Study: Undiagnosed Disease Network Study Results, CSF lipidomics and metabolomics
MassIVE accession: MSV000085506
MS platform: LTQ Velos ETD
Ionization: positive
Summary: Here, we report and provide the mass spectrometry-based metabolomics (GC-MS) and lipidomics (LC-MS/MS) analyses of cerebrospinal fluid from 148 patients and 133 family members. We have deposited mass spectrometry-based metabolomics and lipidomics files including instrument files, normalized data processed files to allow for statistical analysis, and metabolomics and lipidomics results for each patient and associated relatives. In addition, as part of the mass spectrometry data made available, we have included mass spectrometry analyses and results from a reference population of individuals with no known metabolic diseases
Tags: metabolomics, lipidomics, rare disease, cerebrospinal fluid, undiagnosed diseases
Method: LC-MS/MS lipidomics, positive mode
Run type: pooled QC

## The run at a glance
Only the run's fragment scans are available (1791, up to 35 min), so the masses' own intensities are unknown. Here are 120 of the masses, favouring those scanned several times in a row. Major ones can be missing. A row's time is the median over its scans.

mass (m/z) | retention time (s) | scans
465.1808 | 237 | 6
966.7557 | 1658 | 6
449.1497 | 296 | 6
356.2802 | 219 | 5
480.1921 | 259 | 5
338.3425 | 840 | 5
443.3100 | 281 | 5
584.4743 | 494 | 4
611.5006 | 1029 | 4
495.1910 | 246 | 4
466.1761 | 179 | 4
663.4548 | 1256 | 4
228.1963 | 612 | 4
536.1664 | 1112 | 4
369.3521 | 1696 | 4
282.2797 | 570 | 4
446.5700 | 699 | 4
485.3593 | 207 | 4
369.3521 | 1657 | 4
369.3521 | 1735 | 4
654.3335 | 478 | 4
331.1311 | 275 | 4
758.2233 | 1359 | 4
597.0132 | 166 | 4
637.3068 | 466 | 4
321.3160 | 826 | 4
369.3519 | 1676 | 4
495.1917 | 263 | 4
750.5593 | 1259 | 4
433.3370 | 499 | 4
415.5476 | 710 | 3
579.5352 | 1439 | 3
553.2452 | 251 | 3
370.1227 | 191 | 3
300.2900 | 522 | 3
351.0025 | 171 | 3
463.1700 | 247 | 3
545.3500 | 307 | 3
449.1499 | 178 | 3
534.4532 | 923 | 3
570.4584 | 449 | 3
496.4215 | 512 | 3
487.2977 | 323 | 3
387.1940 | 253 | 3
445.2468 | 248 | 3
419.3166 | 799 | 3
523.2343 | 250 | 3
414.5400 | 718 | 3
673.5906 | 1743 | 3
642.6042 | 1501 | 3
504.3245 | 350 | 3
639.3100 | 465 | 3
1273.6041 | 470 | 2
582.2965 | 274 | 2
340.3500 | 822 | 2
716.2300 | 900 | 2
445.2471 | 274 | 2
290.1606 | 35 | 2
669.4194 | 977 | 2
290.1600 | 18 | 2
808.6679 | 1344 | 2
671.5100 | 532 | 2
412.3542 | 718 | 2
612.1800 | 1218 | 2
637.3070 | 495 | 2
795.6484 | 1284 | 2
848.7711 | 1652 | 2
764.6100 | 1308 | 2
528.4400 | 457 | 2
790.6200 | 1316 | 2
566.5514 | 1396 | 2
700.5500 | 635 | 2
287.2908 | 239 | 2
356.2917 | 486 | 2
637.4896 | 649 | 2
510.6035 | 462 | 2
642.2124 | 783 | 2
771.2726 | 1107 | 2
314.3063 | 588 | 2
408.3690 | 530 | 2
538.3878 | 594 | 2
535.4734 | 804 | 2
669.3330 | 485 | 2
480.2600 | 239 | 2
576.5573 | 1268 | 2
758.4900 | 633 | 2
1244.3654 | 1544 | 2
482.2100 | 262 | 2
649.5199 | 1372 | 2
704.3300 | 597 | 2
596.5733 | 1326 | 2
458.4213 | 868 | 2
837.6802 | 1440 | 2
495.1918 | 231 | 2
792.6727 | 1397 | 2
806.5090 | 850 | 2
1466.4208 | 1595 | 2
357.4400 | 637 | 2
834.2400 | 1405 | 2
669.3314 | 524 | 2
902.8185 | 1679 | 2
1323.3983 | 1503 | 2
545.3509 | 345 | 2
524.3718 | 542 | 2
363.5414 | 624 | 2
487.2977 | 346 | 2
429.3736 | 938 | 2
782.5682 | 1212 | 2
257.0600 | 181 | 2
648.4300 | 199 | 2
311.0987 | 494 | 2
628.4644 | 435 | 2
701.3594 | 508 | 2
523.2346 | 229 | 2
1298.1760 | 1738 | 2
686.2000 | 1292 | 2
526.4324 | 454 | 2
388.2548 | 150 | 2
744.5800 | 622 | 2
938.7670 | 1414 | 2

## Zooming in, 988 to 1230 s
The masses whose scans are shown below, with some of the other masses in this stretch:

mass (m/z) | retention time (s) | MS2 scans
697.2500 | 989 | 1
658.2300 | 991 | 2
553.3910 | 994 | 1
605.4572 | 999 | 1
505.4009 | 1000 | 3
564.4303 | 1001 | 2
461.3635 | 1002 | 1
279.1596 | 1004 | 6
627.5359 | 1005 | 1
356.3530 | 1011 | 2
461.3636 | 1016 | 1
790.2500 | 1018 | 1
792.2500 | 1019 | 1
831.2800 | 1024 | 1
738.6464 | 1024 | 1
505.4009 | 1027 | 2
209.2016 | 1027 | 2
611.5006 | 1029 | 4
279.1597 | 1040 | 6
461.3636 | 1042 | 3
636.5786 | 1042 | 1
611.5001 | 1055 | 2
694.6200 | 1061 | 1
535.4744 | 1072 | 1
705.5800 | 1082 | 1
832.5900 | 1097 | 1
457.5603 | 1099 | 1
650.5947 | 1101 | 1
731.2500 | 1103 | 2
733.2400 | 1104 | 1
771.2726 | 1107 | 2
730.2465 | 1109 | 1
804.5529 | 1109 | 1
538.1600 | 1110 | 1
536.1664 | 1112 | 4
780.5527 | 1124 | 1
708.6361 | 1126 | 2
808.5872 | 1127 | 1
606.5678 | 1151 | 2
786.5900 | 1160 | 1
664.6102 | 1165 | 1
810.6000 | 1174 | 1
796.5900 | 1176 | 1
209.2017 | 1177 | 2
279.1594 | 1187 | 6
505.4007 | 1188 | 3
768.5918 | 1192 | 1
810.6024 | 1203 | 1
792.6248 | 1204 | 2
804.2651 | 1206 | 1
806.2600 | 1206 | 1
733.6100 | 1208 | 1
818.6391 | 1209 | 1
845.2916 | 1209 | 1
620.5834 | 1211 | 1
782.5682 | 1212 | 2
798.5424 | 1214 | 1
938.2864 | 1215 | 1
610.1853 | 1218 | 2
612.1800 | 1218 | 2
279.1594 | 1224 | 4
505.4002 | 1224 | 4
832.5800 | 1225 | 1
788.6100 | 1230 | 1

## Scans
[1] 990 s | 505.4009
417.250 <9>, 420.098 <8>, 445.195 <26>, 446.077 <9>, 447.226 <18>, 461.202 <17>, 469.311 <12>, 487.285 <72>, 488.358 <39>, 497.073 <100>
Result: Best ion formula, uncertain: C30H53N2O4+. A better scan would help confirm this.

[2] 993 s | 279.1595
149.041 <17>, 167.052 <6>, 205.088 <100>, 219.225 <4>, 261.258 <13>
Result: Best ion formula, uncertain: C16H23O4+. (p = 0.83).
Peak assignments:
205.088: C12H13O3+ (loss of C4H10O)

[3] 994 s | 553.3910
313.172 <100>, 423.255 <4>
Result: Best ion formula, uncertain: C30H58NaO5S+. Another ion of the same compound would help confirm this. Some main peaks are unassigned, so the spectrum may be mixed.

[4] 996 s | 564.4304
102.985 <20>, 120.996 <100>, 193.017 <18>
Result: Ion C30H62NO6S+, likely [M+NH4]+ of C30H58O6S; structure open. (p = 0.83).
Peak assignments:
193.017: C6H9O5S+
120.996: C3H5O3S+
102.985: C3H3O2S+
Candidates for C30H58O6S [M+NH4]+, with the chance of each:
Propanoic acid, 3,3'-sulfonylbis-, didodecyl ester, CCCCCCCCCCCCOC(=O)CCS(=O)(=O)CCC(=O)OCCCCCCCCCCCC (46%)
not listed (54%)

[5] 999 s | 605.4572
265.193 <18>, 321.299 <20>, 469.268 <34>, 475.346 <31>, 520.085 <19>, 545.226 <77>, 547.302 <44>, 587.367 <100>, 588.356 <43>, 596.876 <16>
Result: Best ion formula, uncertain: C32H65N2O6S+. Another ion of the same compound would help confirm this.

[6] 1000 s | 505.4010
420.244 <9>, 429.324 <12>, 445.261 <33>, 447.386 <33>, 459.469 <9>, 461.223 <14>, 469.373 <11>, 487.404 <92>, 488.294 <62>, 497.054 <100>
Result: Best ion formula, uncertain: C30H53N2O4+. A better scan would help confirm this.

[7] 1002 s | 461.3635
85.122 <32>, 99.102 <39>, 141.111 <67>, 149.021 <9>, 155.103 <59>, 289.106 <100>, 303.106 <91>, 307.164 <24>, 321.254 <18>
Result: Composition C29H49O4+; not identified further. A better scan would help confirm this. Some main peaks are unassigned, so the spectrum may be mixed.

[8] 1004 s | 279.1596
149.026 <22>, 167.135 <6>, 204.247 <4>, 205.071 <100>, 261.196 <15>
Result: Composition C16H23O4+; not identified further. A better scan would help confirm this. Some main peaks are unassigned, so the spectrum may be mixed.

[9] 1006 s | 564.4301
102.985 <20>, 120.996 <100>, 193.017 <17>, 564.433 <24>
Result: Ion C30H62NO6S+, likely [M+NH4]+ of C30H58O6S; structure open. (p = 0.83).
Peak assignments:
564.433: precursor
193.017: C6H9O5S+
120.996: C3H5O3S+
102.985: C3H3O2S+
Candidates for C30H58O6S [M+NH4]+, with the chance of each:
Propanoic acid, 3,3'-sulfonylbis-, didodecyl ester, CCCCCCCCCCCCOC(=O)CCS(=O)(=O)CCC(=O)OCCCCCCCCCCCC (46%)
not listed (54%)

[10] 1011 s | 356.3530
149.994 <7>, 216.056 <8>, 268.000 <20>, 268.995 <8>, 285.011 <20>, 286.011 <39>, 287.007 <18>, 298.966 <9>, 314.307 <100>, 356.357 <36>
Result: Best ion formula, uncertain: C22H46NO2+. (p = 0.90).
Peak assignments:
356.357: precursor
314.307: C19H40NO2+ (loss of C3H6)

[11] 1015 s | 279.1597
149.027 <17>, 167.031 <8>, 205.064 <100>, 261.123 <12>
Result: Best ion formula, uncertain: C16H23O4+. Some main peaks are unassigned, so the spectrum may be mixed.

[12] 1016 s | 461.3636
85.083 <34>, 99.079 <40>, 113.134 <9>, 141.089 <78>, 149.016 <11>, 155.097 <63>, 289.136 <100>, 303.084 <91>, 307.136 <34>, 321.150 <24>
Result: Best ion formula, uncertain: C29H49O4+. A better scan would help confirm this. Some main peaks are unassigned, so the spectrum may be mixed.

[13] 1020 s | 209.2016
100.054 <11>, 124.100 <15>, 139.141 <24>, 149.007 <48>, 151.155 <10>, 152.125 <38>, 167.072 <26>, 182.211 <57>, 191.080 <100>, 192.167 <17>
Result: Composition C13H25N2+; not identified further. A better scan would help confirm this.

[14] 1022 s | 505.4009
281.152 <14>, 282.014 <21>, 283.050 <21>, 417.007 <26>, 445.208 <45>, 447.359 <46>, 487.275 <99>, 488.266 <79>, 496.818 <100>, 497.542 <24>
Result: Best ion formula, uncertain: C30H53N2O4+. A better scan would help confirm this.

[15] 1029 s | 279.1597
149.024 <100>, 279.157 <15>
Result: Tentatively Dibutyl phthalate, CCCCOC(=O)c1ccccc1C(=O)OCCCC or a related isomer (C16H22O4, [M+H]+). (p = 0.51). Class: Benzene and substituted derivatives.
Peak assignments:
279.157: precursor
149.024: C8H5O3+

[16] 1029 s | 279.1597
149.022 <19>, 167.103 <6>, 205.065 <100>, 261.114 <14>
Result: Composition C16H23O4+; not identified further. A better scan would help confirm this. Some main peaks are unassigned, so the spectrum may be mixed.

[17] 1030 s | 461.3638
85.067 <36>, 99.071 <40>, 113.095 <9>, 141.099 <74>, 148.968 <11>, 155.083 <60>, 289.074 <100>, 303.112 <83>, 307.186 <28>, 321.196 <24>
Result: Best ion formula, uncertain: C29H49O4+. A better scan would help confirm this. Some main peaks are unassigned, so the spectrum may be mixed.

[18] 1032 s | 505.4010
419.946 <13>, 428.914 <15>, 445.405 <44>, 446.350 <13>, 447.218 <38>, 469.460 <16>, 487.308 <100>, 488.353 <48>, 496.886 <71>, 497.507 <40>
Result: Best ion formula, uncertain: C30H53N2O4+. A better scan would help confirm this.

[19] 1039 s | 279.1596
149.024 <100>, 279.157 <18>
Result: Tentatively Dibutyl phthalate, CCCCOC(=O)c1ccccc1C(=O)OCCCC or a related isomer (C16H22O4, [M+H]+). (p = 0.50). Class: Benzene and substituted derivatives.
Peak assignments:
279.157: precursor
149.024: C8H5O3+

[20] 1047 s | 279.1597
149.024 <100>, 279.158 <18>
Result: Ion C16H23O4+, likely [M+H]+ of C16H22O4; structure open. (p = 0.76). Class: Benzene and substituted derivatives.
Peak assignments:
279.158: precursor
149.024: C8H5O3+

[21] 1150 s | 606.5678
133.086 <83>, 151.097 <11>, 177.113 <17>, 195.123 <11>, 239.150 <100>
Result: Best ion formula, uncertain: C35H76NO6+. (p = 0.67).
Peak assignments:
239.150: C10H23O6+
195.123: C8H19O5+
151.097: C6H15O4+
Candidates for C35H72O6 [M+NH4]+, with the chance of each:
CCCCCCCCCCCCCCCCCCCCCCCCCOCCOCCOCCOCCOCCO (in silico) (17%)
not listed (83%)

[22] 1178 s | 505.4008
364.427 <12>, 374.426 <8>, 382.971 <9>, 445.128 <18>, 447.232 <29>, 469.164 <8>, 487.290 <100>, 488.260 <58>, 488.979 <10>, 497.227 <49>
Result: Best ion formula, uncertain: C30H53N2O4+. A better scan would help confirm this.

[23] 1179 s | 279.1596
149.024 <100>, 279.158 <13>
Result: Ion C16H23O4+, likely [M+H]+ of C16H22O4; structure open. (p = 0.78). Class: Benzene and substituted derivatives. A better scan would help confirm this.
Peak assignments:
279.158: precursor
149.024: C8H5O3+
Candidates for C16H22O4 [M+H]+, with the chance of each:
Dibutyl phthalate, CCCCOC(=O)c1ccccc1C(=O)OCCCC (31%)
Diisobutyl phthalate, CC(C)COC(=O)c1ccccc1C(=O)OCC(C)C (6%)
Octyl hydrogen phthalate, CCCCCCCCOC(=O)c1ccccc1C(=O)O (5%)
not listed (58%)

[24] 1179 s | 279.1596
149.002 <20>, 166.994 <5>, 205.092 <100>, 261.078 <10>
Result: Composition C16H23O4+; not identified further. A better scan would help confirm this. Some main peaks are unassigned, so the spectrum may be mixed.

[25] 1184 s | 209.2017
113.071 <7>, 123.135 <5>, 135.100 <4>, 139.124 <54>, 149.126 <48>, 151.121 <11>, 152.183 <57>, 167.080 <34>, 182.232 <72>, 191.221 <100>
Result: Small ions: 139.124 C8H15N2+.

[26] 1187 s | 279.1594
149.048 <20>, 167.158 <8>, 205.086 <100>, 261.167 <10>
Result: Ion C16H23O4+, likely [M+H]+ of C16H22O4; structure open. (p = 0.85). Class: Benzene and substituted derivatives. A better scan would help confirm this.
Peak assignments:
205.086: C12H13O3+ (loss of C4H10O)

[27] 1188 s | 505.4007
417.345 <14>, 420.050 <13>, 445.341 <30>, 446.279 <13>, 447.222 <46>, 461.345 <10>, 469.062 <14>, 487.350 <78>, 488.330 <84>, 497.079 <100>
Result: Best ion formula, uncertain: C30H53N2O4+. A better scan would help confirm this.

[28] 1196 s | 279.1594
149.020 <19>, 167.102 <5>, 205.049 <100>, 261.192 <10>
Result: Composition C16H23O4+; not identified further. A better scan would help confirm this. Some main peaks are unassigned, so the spectrum may be mixed.

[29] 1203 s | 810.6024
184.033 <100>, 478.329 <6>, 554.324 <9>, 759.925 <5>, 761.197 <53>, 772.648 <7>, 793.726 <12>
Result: A weak lead: PC 38:4, C46H84NO8P, [M+H]+. (p = 0.58).
Peak assignments:
554.324: C29H49NO7P+
478.329: C24H49NO6P+

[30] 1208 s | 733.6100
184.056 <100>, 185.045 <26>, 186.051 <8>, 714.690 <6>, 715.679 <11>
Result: Best ion formula, uncertain: C41H84N2O6P+. The selected precursor is its M+2 isotope peak.

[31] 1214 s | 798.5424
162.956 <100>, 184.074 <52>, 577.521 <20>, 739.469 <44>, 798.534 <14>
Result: Ion C42H82KNO8P+, likely [M+K]+ of C42H82NO8P; structure open. (p = 0.87). Class: Glycerophospholipids.
Peak assignments:
798.534: precursor
739.469: C39H73KO8P+ (loss of C3H9N)
162.956: C2H5KO4P+

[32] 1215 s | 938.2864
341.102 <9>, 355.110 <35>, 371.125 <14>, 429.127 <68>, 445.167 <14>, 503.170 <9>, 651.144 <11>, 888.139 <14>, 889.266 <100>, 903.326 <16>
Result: Reads as siloxane background ion. A better scan would help confirm this. (p = 0.93)

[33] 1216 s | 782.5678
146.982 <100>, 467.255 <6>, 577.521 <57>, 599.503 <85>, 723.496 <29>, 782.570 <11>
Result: Comes out with scan 31, and together they fit one molecule, C42H82NO8P, as [M+K]+ there and [M+Na]+ here. Lipid PC 34:1 (C42H82NO8P, [M+Na]+); chains and positions are not fixed. (p = 0.97).
Peak assignments:
782.570: precursor
723.496: C39H73NaO8P+ (loss of C3H9N)
467.255: C23H41NaO6P+
146.982: C2H5NaO4P+

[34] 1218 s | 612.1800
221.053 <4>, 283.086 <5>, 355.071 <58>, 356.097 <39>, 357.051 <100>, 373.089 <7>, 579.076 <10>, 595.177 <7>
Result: Reads as siloxane background ion. A better scan would help confirm this. (p = 0.93)

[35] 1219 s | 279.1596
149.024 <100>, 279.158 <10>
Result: Tentatively Dibutyl phthalate, CCCCOC(=O)c1ccccc1C(=O)OCCCC or a related isomer (C16H22O4, [M+H]+). (p = 0.52). Class: Benzene and substituted derivatives.
Peak assignments:
279.158: precursor
149.024: C8H5O3+

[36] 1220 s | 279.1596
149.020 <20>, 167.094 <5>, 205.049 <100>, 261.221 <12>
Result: Composition C16H23O4+; not identified further. A better scan would help confirm this. Some main peaks are unassigned, so the spectrum may be mixed.

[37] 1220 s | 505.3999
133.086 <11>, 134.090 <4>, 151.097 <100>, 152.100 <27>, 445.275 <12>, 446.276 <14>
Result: Tentative formulas, best first: C30H53N2O4+, score 0.08.

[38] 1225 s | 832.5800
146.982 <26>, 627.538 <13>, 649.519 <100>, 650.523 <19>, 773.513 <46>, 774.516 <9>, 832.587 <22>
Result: Composition C46H84NNaO8P+; not identified further. (p = 0.91). Class: Glycerophospholipids.
Peak assignments:
832.587: precursor
773.513: C43H75NaO8P+ (loss of C3H9N)
146.982: C2H5NaO4P+

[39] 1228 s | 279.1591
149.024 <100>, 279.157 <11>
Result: Ion C16H23O4+, likely [M+H]+ of C16H22O4; structure open. (p = 0.89). Class: Benzene and substituted derivatives.
Peak assignments:
279.157: precursor
149.024: C8H5O3+

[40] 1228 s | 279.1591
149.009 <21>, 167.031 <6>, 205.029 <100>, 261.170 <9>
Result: Composition C16H23O4+; not identified further. A better scan would help confirm this. Some main peaks are unassigned, so the spectrum may be mixed.

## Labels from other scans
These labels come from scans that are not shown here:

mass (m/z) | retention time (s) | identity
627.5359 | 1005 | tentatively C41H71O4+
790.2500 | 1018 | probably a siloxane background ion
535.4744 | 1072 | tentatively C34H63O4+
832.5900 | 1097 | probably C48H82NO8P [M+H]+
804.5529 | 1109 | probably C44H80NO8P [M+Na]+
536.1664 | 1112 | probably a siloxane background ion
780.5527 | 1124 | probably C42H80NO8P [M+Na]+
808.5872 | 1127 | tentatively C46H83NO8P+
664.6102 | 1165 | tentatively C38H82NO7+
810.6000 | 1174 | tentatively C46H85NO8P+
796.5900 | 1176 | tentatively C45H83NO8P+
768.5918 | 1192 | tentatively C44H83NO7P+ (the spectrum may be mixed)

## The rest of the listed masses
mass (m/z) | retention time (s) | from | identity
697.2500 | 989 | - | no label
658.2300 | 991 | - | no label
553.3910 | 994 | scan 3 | tentatively C30H58NaO5S+ (the spectrum may be mixed)
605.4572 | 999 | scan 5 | tentatively C32H65N2O6S+
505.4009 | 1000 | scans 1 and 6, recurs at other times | tentatively C30H53N2O4+ (perhaps background, or a peak's tail)
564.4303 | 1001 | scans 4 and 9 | probably C30H58O6S [M+NH4]+
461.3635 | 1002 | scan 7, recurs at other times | probably C29H49O4+ (the spectrum may be mixed) (perhaps background, or a peak's tail)
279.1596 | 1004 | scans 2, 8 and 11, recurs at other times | tentatively C16H23O4+ (perhaps background, or a peak's tail)
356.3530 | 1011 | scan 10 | tentatively C22H46NO2+
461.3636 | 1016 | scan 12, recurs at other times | tentatively C29H49O4+ (the spectrum may be mixed) (perhaps background, or a peak's tail)
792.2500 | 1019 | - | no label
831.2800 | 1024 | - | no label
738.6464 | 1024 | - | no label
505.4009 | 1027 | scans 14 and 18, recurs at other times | tentatively C30H53N2O4+ (perhaps background, or a peak's tail)
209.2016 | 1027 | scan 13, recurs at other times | probably C13H25N2+ (perhaps background, or a peak's tail)
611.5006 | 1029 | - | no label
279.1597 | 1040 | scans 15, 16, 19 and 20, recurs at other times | tentatively Dibutyl phthalate or an isomer, C16H22O4 [M+H]+, usually a lab contaminant (perhaps background, or a peak's tail)
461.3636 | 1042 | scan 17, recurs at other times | tentatively C29H49O4+ (the spectrum may be mixed) (perhaps background, or a peak's tail)
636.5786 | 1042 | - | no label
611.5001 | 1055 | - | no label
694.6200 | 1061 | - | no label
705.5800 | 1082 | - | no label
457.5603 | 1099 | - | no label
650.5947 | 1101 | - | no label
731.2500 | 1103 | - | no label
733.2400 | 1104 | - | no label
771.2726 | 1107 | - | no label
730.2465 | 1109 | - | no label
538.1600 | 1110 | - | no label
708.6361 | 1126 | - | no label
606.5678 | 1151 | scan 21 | tentatively C35H76NO6+
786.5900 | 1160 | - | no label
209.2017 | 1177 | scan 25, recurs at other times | no label (perhaps background, or a peak's tail)
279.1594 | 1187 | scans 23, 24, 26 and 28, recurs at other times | probably C16H22O4 [M+H]+ (perhaps background, or a peak's tail)
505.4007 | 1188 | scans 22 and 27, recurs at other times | tentatively C30H53N2O4+ (perhaps background, or a peak's tail)
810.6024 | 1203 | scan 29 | tentatively PC 38:4, C46H84NO8P [M+H]+
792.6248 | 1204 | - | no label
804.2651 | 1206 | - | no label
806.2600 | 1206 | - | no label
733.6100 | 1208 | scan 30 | perhaps an isotope peak of C41H84N2O6P+
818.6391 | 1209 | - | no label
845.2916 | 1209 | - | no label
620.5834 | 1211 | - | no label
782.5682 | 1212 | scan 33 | PC 34:1, C42H82NO8P [M+Na]+
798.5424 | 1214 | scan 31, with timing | probably [M+K]+ of the molecule that gives 782.5682 (PC 34:1)
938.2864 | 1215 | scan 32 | probably a siloxane background ion
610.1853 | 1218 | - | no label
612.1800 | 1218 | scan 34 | probably a siloxane background ion
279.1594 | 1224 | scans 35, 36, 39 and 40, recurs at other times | tentatively Dibutyl phthalate or an isomer, C16H22O4 [M+H]+, usually a lab contaminant (perhaps background, or a peak's tail)
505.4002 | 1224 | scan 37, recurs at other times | no label (perhaps background, or a peak's tail)
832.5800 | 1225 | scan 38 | C46H84NNaO8P+
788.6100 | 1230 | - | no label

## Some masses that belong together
- At 1212 s, 2 masses probably come from one molecule, PC 34:1 (C42H82NO8P): 782.5682 [M+Na]+ and 798.5424 [M+K]+.